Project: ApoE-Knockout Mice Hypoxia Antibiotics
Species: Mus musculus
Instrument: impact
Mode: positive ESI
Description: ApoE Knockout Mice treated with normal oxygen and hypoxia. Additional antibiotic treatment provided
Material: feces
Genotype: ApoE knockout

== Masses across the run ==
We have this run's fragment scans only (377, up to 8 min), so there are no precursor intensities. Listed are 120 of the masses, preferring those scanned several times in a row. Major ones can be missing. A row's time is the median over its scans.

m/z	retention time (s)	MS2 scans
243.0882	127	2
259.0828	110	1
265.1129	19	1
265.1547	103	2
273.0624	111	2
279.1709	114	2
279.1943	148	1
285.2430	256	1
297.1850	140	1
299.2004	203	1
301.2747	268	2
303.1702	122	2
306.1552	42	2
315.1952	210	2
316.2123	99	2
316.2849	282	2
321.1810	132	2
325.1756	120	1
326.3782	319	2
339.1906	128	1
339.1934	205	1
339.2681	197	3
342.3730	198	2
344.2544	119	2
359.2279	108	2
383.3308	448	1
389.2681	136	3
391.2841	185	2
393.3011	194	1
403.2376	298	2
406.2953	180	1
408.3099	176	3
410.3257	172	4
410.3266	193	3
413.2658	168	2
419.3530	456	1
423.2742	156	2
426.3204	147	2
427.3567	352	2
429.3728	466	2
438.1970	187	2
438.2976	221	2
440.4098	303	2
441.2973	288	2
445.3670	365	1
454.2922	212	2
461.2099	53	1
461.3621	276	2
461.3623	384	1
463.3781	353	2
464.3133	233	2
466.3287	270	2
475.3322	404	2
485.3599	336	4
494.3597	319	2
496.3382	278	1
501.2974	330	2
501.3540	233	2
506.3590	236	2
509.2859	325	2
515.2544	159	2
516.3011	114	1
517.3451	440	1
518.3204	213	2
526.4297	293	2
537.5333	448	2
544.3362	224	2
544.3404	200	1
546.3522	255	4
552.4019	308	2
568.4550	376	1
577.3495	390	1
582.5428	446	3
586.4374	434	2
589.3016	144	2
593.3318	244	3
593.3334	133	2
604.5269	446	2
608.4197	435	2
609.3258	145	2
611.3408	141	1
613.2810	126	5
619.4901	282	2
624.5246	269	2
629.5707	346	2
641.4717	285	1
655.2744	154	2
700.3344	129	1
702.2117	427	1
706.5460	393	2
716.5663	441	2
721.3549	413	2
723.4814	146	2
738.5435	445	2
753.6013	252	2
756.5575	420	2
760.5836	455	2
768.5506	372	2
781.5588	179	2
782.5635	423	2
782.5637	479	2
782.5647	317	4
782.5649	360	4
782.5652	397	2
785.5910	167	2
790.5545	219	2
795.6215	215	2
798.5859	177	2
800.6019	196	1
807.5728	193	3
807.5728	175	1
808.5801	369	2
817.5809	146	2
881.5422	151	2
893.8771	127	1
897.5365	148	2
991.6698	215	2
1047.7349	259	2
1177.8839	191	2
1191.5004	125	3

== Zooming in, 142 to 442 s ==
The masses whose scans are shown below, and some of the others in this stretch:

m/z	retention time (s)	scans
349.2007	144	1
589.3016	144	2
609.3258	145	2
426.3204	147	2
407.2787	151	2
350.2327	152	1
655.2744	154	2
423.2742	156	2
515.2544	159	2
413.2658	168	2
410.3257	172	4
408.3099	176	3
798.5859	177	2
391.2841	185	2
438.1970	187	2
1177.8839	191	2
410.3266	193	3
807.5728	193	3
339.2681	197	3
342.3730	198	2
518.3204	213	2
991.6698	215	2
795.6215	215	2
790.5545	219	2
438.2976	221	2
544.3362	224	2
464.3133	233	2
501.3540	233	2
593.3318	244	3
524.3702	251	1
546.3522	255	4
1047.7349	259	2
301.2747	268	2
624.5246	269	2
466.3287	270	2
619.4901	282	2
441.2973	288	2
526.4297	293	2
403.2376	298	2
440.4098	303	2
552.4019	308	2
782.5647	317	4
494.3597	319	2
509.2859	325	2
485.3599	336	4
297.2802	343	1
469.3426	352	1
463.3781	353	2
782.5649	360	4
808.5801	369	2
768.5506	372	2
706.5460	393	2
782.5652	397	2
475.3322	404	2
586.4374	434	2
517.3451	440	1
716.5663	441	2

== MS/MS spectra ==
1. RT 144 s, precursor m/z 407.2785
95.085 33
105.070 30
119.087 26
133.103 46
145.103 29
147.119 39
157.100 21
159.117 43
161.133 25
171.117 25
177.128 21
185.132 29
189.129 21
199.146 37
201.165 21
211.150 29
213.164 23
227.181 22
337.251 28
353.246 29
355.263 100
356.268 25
Level 3: related to the [M+H-2H2O]+ ion of 1beta,3alpha,7alpha-Trihydroxy-5beta-cholan-24-oic Acid, CC(CCC(=O)O)C1CCC2C3C(O)CC4CC(O)CC(O)C4(C)C3CCC12C, with +H2O2 (+34.0055 Da). That gives C24H39O5+. Likely change: two hydroxyls across a double bond. The formula is firmer than the structure.
Assigned peaks: 353.246 C24H33O2+ (loss of 3 H2O); 227.181 C17H23+ (loss of C7H16O5); 213.164 C16H21+ (loss of C8H18O5); 211.150 C16H19+; 201.165 C15H21+; 199.146 C15H19+; 189.129 C13H17O+; 185.132 C14H17+; 177.128 C12H17O+; 171.117 C13H15+; 161.133 C12H17+; 159.117 C12H15+; 157.100 C12H13+; 147.119 C11H15+; 145.103 C11H13+; 133.103 C10H13+; 119.087 C9H11+; 105.070 C8H9+; 95.085 C7H11+

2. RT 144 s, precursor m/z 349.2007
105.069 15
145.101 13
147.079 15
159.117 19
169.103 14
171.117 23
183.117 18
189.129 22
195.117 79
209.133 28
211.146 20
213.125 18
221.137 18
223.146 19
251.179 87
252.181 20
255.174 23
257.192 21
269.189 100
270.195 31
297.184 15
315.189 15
C20H29O5+; most likely C20H28O5 as [M+H]+. No structure assigned.
Assigned peaks: 269.189 C19H25O+ (loss of CH4O4); 257.192 C18H25O+ (loss of C2H4O4); 255.174 C18H23O+ (loss of C2H6O4); 251.179 C19H23+; 223.146 C17H19+; 211.146 C16H19+ (loss of C4H10O5); 189.129 C13H17O+ (loss of C7H12O4); 183.117 C14H15+ (loss of C6H14O5); 171.117 C13H15+ (loss of C7H14O5); 169.103 C13H13+ (loss of C7H16O5); 159.117 C12H15+ (loss of C8H14O5); 147.079 C10H11O+; 145.101 C11H13+; 105.069 C8H9+

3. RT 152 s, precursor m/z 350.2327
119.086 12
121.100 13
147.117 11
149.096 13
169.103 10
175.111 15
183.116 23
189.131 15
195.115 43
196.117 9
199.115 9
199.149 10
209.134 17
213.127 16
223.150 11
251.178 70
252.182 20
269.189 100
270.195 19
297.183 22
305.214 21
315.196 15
C20H32NO4+; most likely C20H28O4 as [M+NH4]+. No structure assigned.
Possible structures for C20H28O4 [M+NH4]+ (probability): 16% CC(CO)c1ccc2c(c1)C(O)CC1C(C)(C(=O)O)CCCC21C; 14% CC(C)(O)c1ccc2c(c1)C(O)CC1C(C)(C(=O)O)CCCC21C; 3% CC(C)(O)c1ccc2c(c1)CCC1C(C)(C(=O)O)CCC(O)C21C; 3% CC(CO)c1ccc2c(c1)CCC1C(C)(C(=O)O)CCC(O)C21C; 3% 1beta,7beta-Dihydroxydehydroabietic acid, CC(C)c1ccc2c(c1)C(O)CC1C(C)(C(=O)O)CCC(O)C21C; 61% not listed
Assigned peaks: 315.196 C20H27O3+ (loss of H2O + NH3); 305.214 C19H29O3+ (loss of CH3NO); 297.183 C20H25O2+ (loss of 2 H2O + NH3); 269.189 C19H25O+; 251.178 C19H23+; 223.150 C17H19+; 199.149 C15H19+ (loss of C5H13NO4); 183.116 C14H15+; 175.111 C12H15O+ (loss of C8H17NO3); 169.103 C13H13+; 149.096 C10H13O+; 147.117 C11H15+; 121.100 C9H13+; 119.086 C9H11+

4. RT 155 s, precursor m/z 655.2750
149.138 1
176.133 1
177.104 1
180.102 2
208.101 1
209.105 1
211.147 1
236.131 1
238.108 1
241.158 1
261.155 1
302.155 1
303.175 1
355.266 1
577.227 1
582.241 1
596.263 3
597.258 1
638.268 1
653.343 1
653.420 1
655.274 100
Best ion formula, uncertain: C36H39N4O8+. A better scan would help confirm this.
Assigned peaks: 655.274 C36H39N4O8+ precursor; 597.258 C35H37N2O7+ (loss of CH2N2O); 303.175 C22H23O+; 261.155 C10H21N4O4+; 238.108 C12H16NO4+; 211.147 C16H19+; 180.102 C10H14NO2+; 177.104 C10H13N2O+

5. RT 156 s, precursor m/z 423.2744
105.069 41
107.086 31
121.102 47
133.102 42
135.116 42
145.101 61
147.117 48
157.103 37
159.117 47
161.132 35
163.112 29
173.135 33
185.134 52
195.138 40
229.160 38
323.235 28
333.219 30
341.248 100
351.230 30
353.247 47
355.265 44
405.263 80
Best ion formula, uncertain: C24H39O6+.
Assigned peaks: 405.263 C24H37O5+ (loss of H2O); 351.230 C24H31O2+; 341.248 C23H33O2+; 333.219 C24H29O+; 323.235 C23H31O+; 229.160 C16H21O+ (loss of C8H18O5); 195.138 C12H19O2+; 185.134 C14H17+; 173.135 C13H17+; 163.112 C11H15O+; 161.132 C12H17+; 159.117 C12H15+; 157.103 C12H13+; 147.117 C11H15+; 145.101 C11H13+; 135.116 C10H15+; 133.102 C10H13+; 121.102 C9H13+; 107.086 C8H11+; 105.069 C8H9+

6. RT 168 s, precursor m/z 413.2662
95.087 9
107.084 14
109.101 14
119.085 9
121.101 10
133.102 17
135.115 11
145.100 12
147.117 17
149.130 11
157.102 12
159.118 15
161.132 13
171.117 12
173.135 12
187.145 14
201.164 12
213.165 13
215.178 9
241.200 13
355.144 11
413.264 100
Best ion formula, uncertain: C24H38NaO4+. A better scan would help confirm this.
Possible structures for C24H38O4 [M+Na]+ (probability): 26% Apocholic acid, CC(CCC(=O)O)C1CCC2=C3CCC4CC(O)CCC4(C)C3CC(O)C21C; 74% not listed
Assigned peaks: 413.264 C24H38NaO4+ precursor; 213.165 C16H21+; 173.135 C13H17+; 171.117 C13H15+; 161.132 C12H17+; 159.118 C12H15+; 157.102 C12H13+; 147.117 C11H15+; 133.102 C10H13+; 121.101 C9H13+; 95.087 C7H11+

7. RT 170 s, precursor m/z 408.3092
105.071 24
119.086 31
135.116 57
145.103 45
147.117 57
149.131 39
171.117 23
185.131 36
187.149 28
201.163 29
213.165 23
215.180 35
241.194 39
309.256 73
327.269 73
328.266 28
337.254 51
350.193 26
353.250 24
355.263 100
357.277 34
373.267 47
The ion is C24H42NO4+. Likely class: Steroids and steroid derivatives.
Assigned peaks: 355.263 C24H35O2+ (loss of 2 H2O + NH3); 337.254 C24H33O+; 328.266 C22H34NO+; 327.269 C23H35O+; 309.256 C23H33+; 215.180 C16H23+ (loss of C8H19NO4); 213.165 C16H21+; 201.163 C15H21+; 187.149 C14H19+; 171.117 C13H15+; 147.117 C11H15+; 145.103 C11H13+; 135.116 C10H15+; 119.086 C9H11+; 105.071 C8H9+

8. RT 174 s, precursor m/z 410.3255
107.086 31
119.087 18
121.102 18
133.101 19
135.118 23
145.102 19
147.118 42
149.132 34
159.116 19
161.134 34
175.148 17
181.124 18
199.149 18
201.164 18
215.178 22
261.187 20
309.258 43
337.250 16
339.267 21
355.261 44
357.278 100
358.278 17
[M+NH4]+ of C24H40O4; probably Deoxycholic acid, CC(CCC(=O)O)C1CCC2C3CCC4CC(O)CCC4(C)C3CC(O)C12C or a near isomer.
Possible structures for C24H40O4 [M+NH4]+ (probability): 14% Deoxycholic acid, CC(CCC(=O)O)C1CCC2C3CCC4CC(O)CCC4(C)C3CC(O)C12C; 11% Hyodeoxycholic acid, CC(CCC(=O)O)C1CCC2C3CC(O)C4CC(O)CCC4(C)C3CCC12C; 7% ChenoDeoxyCholic acid, CC(CCC(=O)O)C1CCC2C3C(O)CC4CC(O)CCC4(C)C3CCC12C; 6% CC1CCC2(C)C(C1)CC(O)C1C3CCC(C(C)CCC(=O)O)C3C(O)CC12; 4% CC(CCC(=O)O)C1CCC2C3CCC4CC(O)CCC4(C)C3C(O)CC12C; 58% not listed
Assigned peaks: 358.278 C23H36NO2+; 357.278 C24H37O2+ (loss of 2 H2O + NH3); 339.267 C24H35O+; 309.258 C23H33+; 215.178 C16H23+; 201.164 C15H21+; 199.149 C15H19+; 181.124 C11H17O2+; 175.148 C13H19+; 161.134 C12H17+; 159.116 C12H15+; 149.132 C11H17+; 147.118 C11H15+; 145.102 C11H13+; 135.118 C10H15+; 133.101 C10H13+; 121.102 C9H13+; 119.087 C9H11+; 107.086 C8H11+

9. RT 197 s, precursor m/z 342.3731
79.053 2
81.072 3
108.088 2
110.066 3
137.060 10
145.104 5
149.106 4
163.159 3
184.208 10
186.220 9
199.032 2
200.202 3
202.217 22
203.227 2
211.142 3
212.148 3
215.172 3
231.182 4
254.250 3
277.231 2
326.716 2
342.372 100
Best ion formula, uncertain: C22H48NO+.

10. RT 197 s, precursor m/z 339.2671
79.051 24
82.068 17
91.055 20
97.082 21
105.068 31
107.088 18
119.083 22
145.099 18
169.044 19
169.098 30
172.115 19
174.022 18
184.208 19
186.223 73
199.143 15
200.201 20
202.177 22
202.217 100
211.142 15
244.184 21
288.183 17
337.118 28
Formula candidates: C19H35N2O3+, score 0.17. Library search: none.

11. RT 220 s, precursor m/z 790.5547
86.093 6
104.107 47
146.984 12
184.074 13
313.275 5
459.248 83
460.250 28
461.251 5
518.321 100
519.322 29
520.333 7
Best ion formula, uncertain: C42H81NO10P+. A better scan would help confirm this.
Assigned peaks: 518.321 C26H49NO7P+; 313.275 C19H37O3+; 146.984 C4H4O4P+; 104.107 C5H14NO+

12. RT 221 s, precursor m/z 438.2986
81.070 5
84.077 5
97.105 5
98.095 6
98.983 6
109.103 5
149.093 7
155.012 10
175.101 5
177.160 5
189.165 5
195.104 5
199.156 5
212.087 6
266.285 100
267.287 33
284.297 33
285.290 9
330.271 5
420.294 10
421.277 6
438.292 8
C21H45NO6P+; most likely C21H44NO6P as [M+H]+. No structure assigned.
Assigned peaks: 284.297 C18H38NO+ (loss of C3H7O5P); 266.285 C18H36N+ (loss of C3H9O6P); 189.165 C14H21+; 109.103 C8H13+; 98.983 H4O4P+; 98.095 C6H12N+; 81.070 C6H9+

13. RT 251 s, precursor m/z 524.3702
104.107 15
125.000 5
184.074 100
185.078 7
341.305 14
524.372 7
Level 3: LPC 18:0 | C26H54NO7P | [M+H]+.
Assigned peaks: 524.372 C26H55NO7P+ precursor; 341.305 C21H41O3+ (loss of C5H14NO4P); 125.000 C2H6O4P+; 104.107 C5H14NO+

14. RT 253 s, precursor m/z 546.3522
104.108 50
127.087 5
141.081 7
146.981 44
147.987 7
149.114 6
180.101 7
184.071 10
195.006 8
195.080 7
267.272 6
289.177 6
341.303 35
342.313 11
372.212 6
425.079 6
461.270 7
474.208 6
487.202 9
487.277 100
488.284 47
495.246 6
Comes out with scan 13, and together they fit one molecule, C26H54NO7P, as [M+H]+ there and [M+Na]+ here. Tentatively the lipid LPC 18:0 (C26H54NO7P, [M+Na]+).
Assigned peaks: 487.277 C23H45NaO7P+ (loss of C3H9N); 461.270 C21H43NaO7P+ (loss of C5H11N); 341.303 C21H41O3+; 146.981 C2H5NaO4P+; 104.108 C5H14NO+

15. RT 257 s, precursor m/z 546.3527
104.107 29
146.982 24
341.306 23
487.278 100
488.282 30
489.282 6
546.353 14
Comes out with scan 13, and the two masses fit one molecule, C26H54NO7P, as [M+H]+ there and [M+Na]+ here. Tentatively the lipid LPC 18:0 (C26H54NO7P, [M+Na]+).
Assigned peaks: 546.353 C26H54NNaO7P+ precursor; 487.278 C23H45NaO7P+ (loss of C3H9N); 341.306 C21H41O3+; 146.982 C2H5NaO4P+; 104.107 C5H14NO+

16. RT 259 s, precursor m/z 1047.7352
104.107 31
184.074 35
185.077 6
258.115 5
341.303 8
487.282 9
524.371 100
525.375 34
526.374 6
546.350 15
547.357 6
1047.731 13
The ion is C52H109N2O14P2+. Some main peaks are unassigned, so the spectrum may be mixed.

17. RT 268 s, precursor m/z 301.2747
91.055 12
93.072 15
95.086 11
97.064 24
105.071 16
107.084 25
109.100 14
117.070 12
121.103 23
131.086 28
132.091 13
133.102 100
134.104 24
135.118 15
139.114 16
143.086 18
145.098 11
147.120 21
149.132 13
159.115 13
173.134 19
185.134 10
C18H37O3+; most likely C18H36O3 as [M+H]+. No structure assigned.
Possible structures for C18H36O3 [M+H]+ (probability): 15% 8-hydroxyoctadecanoic acid, CCCCCCCCCCC(O)CCCCCCC(=O)O; 12% 7-hydroxyoctadecanoic acid, CCCCCCCCCCCC(O)CCCCCC(=O)O; 10% 9-hydroxy-octadecanoate, CCCCCCCCCC(O)CCCCCCCC(=O)O; 6% 10(S)-Hydroxyoctadecanoic acid, CCCCCCCCC(O)CCCCCCCCC(=O)O; 57% not listed
Assigned peaks: 149.132 C11H17+; 135.118 C10H15+; 133.102 C10H13+; 121.103 C9H13+; 109.100 C8H13+; 107.084 C8H11+; 105.071 C8H9+; 97.064 C6H9O+; 95.086 C7H11+; 91.055 C7H7+

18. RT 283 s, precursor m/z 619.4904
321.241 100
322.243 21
Best ion formula, uncertain: C36H68NaO6+.

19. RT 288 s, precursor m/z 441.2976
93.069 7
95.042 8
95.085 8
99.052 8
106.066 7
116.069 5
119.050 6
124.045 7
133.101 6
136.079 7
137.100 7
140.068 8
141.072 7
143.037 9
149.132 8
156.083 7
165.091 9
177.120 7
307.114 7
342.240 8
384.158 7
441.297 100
The ion is C26H42NaO4+. This ion alone may not settle the call.

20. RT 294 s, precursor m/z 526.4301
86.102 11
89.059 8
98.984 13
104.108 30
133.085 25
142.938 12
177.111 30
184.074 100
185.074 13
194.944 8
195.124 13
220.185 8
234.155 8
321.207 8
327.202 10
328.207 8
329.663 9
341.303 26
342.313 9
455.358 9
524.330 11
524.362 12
By mass alone: 104.108 C5H14NO+, 89.059 C4H9O2+. Possible markers: 104.108 (choline). Formula: undetermined. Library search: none.

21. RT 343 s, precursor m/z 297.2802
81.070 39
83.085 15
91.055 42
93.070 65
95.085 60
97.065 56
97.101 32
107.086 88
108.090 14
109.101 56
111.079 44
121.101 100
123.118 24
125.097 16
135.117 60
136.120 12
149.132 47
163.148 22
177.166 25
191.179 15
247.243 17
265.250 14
The ion is C19H37O2+.
Assigned peaks: 265.250 C18H33O+ (loss of CH4O); 247.243 C18H31+; 163.148 C12H19+; 149.132 C11H17+; 135.117 C10H15+; 125.097 C8H13O+ (loss of C11H24O); 123.118 C9H15+ (loss of C10H22O2); 121.101 C9H13+; 111.079 C7H11O+ (loss of C12H26O); 109.101 C8H13+ (loss of C11H24O2); 107.086 C8H11+; 97.101 C7H13+; 97.065 C6H9O+; 95.085 C7H11+; 93.070 C7H9+; 91.055 C7H7+; 83.085 C6H11+; 81.070 C6H9+

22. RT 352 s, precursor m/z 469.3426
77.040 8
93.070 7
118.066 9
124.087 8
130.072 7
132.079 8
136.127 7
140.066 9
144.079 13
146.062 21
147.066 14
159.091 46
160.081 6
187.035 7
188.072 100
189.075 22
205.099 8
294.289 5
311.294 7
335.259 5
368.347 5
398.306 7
[M+H]+ of C29H44N2O3. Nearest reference: FA 18:1 amide of tryptophan; the fit is partial.
Assigned peaks: 188.072 C11H10NO2+; 159.091 C10H11N2+; 146.062 C9H8NO+; 118.066 C8H8N+

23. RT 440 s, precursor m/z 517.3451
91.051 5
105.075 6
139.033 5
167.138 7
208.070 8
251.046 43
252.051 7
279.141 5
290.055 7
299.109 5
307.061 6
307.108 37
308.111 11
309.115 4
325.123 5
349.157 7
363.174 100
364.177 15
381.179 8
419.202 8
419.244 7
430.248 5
C31H50O4P+; most likely C31H49O4P as [M+H]+. No structure assigned.
Possible structures for C31H49O4P [M+H]+ (probability): 14% CC(C)OP(=O)(Oc1ccc(C(C)(C)C)cc1C(C)(C)C)Oc1ccc(C(C)(C)C)cc1C(C)(C)C (in silico); 6% CCCOP(=O)(Oc1ccc(C(C)(C)C)cc1C(C)(C)C)Oc1ccc(C(C)(C)C)cc1C(C)(C)C (in silico); 80% not listed
Assigned peaks: 363.174 C20H28O4P+ (loss of C11H22); 349.157 C19H26O4P+ (loss of C12H24); 307.108 C16H20O4P+; 251.046 C12H12O4P+

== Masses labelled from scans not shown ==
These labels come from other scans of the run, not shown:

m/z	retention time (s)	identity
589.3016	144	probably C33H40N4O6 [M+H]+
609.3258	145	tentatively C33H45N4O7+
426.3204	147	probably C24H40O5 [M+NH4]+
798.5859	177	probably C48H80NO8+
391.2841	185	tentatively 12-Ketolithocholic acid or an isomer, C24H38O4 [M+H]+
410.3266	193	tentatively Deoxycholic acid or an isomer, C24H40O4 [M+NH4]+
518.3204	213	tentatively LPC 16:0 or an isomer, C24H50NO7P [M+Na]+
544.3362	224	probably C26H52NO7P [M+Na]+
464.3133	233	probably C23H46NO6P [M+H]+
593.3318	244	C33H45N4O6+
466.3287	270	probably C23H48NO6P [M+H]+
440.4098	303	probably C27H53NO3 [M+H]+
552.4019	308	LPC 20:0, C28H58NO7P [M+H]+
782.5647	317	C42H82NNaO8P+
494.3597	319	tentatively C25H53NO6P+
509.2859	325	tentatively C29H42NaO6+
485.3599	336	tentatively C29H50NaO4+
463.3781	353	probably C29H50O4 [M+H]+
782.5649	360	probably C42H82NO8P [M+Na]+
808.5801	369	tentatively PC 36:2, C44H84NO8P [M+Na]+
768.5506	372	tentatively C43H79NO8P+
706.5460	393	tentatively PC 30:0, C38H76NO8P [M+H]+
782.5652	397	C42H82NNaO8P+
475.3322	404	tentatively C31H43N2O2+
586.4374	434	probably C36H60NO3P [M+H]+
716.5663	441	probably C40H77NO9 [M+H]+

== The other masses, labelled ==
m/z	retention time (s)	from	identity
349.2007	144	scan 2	probably C20H28O5 [M+H]+
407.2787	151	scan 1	C24H39O5+
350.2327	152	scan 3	probably C20H28O4 [M+NH4]+
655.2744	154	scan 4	tentatively C36H39N4O8+
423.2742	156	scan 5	tentatively C24H39O6+
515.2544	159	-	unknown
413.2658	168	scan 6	tentatively C24H38NaO4+
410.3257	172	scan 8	likely Deoxycholic acid or an isomer, C24H40O4 [M+NH4]+
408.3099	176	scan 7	C24H42NO4+
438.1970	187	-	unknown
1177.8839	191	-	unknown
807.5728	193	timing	probably [2M+Na]+ of the molecule that gives 410.3266 (tentatively Deoxycholic acid or an isomer)
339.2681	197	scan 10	unknown
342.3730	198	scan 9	tentatively C22H48NO+
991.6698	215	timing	probably [2M+H]+ of the molecule that gives 518.3204 (tentatively LPC 16:0 or an isomer)
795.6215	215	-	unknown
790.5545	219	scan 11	tentatively C42H81NO10P+
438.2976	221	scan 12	probably C21H44NO6P [M+H]+
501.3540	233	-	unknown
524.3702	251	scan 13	LPC 18:0, C26H54NO7P [M+H]+
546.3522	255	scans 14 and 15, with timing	probably [M+Na]+ of the molecule that gives 524.3702 (LPC 18:0)
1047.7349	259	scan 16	probably C52H109N2O14P2+ (the spectrum may be mixed)
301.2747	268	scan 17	probably C18H36O3 [M+H]+
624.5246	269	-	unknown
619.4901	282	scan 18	tentatively C36H68NaO6+
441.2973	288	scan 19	probably C26H42NaO4+
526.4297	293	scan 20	unknown
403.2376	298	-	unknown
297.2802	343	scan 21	C19H37O2+
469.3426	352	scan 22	tentatively FA 18:1 amide of tryptophan or an isomer, C29H44N2O3 [M+H]+
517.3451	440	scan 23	probably C31H49O4P [M+H]+

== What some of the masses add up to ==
- At 193 s, 2 masses probably come from one molecule, tentatively Deoxycholic acid or an isomer (C24H40O4): 410.3266 [M+NH4]+ and 807.5728 [2M+Na]+.
- At 213 s, 2 masses probably come from one molecule, tentatively LPC 16:0 or an isomer (C24H50NO7P): 518.3204 [M+Na]+ and 991.6698 [2M+H]+.
- At 251 s, 2 masses probably come from one molecule, LPC 18:0 (C26H54NO7P): 524.3702 [M+H]+ and 546.3522 [M+Na]+.